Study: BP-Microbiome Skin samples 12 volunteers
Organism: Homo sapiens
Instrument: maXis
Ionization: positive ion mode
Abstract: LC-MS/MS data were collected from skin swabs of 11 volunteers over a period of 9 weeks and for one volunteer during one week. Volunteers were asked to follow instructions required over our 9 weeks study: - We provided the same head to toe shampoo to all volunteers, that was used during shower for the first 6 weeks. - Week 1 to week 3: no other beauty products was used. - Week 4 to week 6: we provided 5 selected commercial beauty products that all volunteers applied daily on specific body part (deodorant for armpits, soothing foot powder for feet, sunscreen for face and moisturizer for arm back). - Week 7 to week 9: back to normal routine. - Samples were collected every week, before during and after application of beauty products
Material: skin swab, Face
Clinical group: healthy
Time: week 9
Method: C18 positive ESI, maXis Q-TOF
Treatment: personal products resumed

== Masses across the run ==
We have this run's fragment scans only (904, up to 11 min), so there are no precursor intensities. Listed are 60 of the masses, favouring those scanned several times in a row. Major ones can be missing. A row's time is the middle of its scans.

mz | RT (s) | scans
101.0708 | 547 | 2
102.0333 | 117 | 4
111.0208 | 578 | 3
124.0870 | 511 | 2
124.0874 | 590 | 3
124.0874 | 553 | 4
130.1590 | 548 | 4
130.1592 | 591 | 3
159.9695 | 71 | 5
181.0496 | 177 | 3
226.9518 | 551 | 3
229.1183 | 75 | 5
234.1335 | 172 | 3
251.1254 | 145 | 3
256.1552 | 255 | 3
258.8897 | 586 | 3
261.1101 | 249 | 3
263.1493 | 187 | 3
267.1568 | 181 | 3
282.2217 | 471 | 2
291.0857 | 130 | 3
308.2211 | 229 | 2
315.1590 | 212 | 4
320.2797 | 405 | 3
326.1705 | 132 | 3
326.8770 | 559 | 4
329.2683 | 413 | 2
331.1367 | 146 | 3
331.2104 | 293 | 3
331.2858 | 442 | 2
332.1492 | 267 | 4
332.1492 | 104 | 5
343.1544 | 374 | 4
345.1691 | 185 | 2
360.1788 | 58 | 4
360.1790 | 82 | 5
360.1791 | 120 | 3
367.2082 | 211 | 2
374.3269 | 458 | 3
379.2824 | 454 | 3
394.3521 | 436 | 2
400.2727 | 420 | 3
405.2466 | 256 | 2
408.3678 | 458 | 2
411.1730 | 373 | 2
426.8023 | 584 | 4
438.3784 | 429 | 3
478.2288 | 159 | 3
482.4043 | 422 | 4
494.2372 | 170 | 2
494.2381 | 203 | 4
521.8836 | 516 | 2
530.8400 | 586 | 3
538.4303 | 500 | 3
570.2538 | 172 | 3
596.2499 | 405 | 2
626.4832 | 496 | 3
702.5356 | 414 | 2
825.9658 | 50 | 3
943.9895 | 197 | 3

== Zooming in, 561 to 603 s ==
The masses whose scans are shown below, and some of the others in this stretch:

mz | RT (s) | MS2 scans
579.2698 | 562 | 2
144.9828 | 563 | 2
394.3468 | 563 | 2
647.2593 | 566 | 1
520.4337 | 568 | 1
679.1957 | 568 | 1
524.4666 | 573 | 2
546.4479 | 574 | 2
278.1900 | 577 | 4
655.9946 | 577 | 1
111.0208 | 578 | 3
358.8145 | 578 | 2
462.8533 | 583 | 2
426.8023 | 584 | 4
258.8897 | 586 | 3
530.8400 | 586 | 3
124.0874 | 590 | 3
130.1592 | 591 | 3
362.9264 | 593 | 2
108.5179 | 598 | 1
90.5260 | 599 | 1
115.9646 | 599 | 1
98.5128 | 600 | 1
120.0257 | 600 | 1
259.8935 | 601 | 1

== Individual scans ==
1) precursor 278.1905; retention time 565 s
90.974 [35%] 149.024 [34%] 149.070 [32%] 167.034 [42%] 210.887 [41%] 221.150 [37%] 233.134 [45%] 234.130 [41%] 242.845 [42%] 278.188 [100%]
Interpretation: Tentative composition C20H24N+. This scan alone may not settle the call. Much of the strong signal is not assigned to this ion.

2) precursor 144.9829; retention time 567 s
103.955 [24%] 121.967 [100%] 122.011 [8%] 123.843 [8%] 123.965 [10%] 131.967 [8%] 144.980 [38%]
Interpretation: Probably not a sample metabolite as such: chromium adduct ion, CrC2H7NO3+.

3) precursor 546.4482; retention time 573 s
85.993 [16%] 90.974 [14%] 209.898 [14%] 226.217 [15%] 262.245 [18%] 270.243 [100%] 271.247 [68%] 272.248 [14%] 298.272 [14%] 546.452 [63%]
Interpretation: No confident match or formula.

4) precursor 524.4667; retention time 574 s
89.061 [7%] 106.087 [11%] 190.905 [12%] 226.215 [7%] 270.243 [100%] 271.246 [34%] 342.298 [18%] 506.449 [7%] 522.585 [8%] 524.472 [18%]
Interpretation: Tentative composition C32H62NO4+.
Peak assignments: m/z 524.472 C32H62NO4+ precursor; m/z 342.298 C20H40NO3+; m/z 270.243 C16H32NO2+; m/z 226.215 C14H28NO+; m/z 106.087 C4H12NO2+

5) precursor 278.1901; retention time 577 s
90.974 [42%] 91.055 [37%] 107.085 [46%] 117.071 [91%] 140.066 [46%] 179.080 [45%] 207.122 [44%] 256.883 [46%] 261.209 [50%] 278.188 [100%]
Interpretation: Tentative composition C20H24N+. This scan alone may not settle the call. Much of the strong signal is not assigned to this ion.

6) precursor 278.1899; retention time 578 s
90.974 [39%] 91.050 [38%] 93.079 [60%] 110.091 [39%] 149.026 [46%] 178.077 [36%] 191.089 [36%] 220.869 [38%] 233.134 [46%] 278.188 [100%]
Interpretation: Tentative composition C20H24N+. This scan alone may not settle the call. Much of the strong signal is not assigned to this ion.

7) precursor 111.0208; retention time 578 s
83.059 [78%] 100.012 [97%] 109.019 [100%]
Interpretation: Tentative composition C2H8O3P+. This scan alone may not settle the call. Much of the strong signal is not assigned to this ion.

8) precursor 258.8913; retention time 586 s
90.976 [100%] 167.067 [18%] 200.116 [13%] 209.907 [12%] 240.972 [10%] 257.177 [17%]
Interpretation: Reads as inorganic or metal-containing ion. This scan alone may not settle the call.

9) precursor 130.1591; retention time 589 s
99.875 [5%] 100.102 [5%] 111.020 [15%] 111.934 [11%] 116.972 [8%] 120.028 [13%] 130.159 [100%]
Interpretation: Tentative composition C8H20N+.

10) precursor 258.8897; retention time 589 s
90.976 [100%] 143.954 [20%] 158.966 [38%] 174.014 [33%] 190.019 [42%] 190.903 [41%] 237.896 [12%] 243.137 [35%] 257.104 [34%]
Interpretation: Tentative composition C7H3Cl4O2+. This scan alone may not settle the call. Much of the strong signal is not assigned to this ion.

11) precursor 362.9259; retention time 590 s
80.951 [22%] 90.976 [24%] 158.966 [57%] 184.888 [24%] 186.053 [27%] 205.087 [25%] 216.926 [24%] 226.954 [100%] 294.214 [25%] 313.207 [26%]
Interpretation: Reads as salt cluster ion. This scan alone may not settle the call.

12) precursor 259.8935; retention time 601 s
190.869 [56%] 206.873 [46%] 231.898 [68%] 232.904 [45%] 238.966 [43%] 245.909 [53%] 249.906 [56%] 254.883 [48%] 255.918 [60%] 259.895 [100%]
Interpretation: Mass differences fit CO to 231.898.

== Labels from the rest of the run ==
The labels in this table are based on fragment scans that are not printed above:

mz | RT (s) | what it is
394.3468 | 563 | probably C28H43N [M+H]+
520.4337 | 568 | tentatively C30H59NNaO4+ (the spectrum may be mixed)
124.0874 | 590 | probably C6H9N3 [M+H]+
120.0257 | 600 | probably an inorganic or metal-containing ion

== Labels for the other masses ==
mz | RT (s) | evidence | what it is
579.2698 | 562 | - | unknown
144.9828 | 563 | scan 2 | probably a chromium adduct ion
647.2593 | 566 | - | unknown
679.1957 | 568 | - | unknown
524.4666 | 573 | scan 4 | tentatively C32H62NO4+
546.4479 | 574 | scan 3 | unknown
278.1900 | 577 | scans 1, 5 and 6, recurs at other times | tentatively C20H24N+ (the spectrum may be mixed) (perhaps background, or a peak's tail)
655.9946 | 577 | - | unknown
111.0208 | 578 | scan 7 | tentatively C2H8O3P+ (the spectrum may be mixed)
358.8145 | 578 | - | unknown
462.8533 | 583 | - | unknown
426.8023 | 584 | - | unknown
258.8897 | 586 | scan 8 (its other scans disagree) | probably an inorganic or metal-containing ion
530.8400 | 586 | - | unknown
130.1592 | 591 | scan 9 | tentatively C8H20N+
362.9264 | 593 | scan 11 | probably a salt cluster ion
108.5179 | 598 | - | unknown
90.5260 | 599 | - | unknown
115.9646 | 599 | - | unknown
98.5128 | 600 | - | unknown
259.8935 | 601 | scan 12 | unknown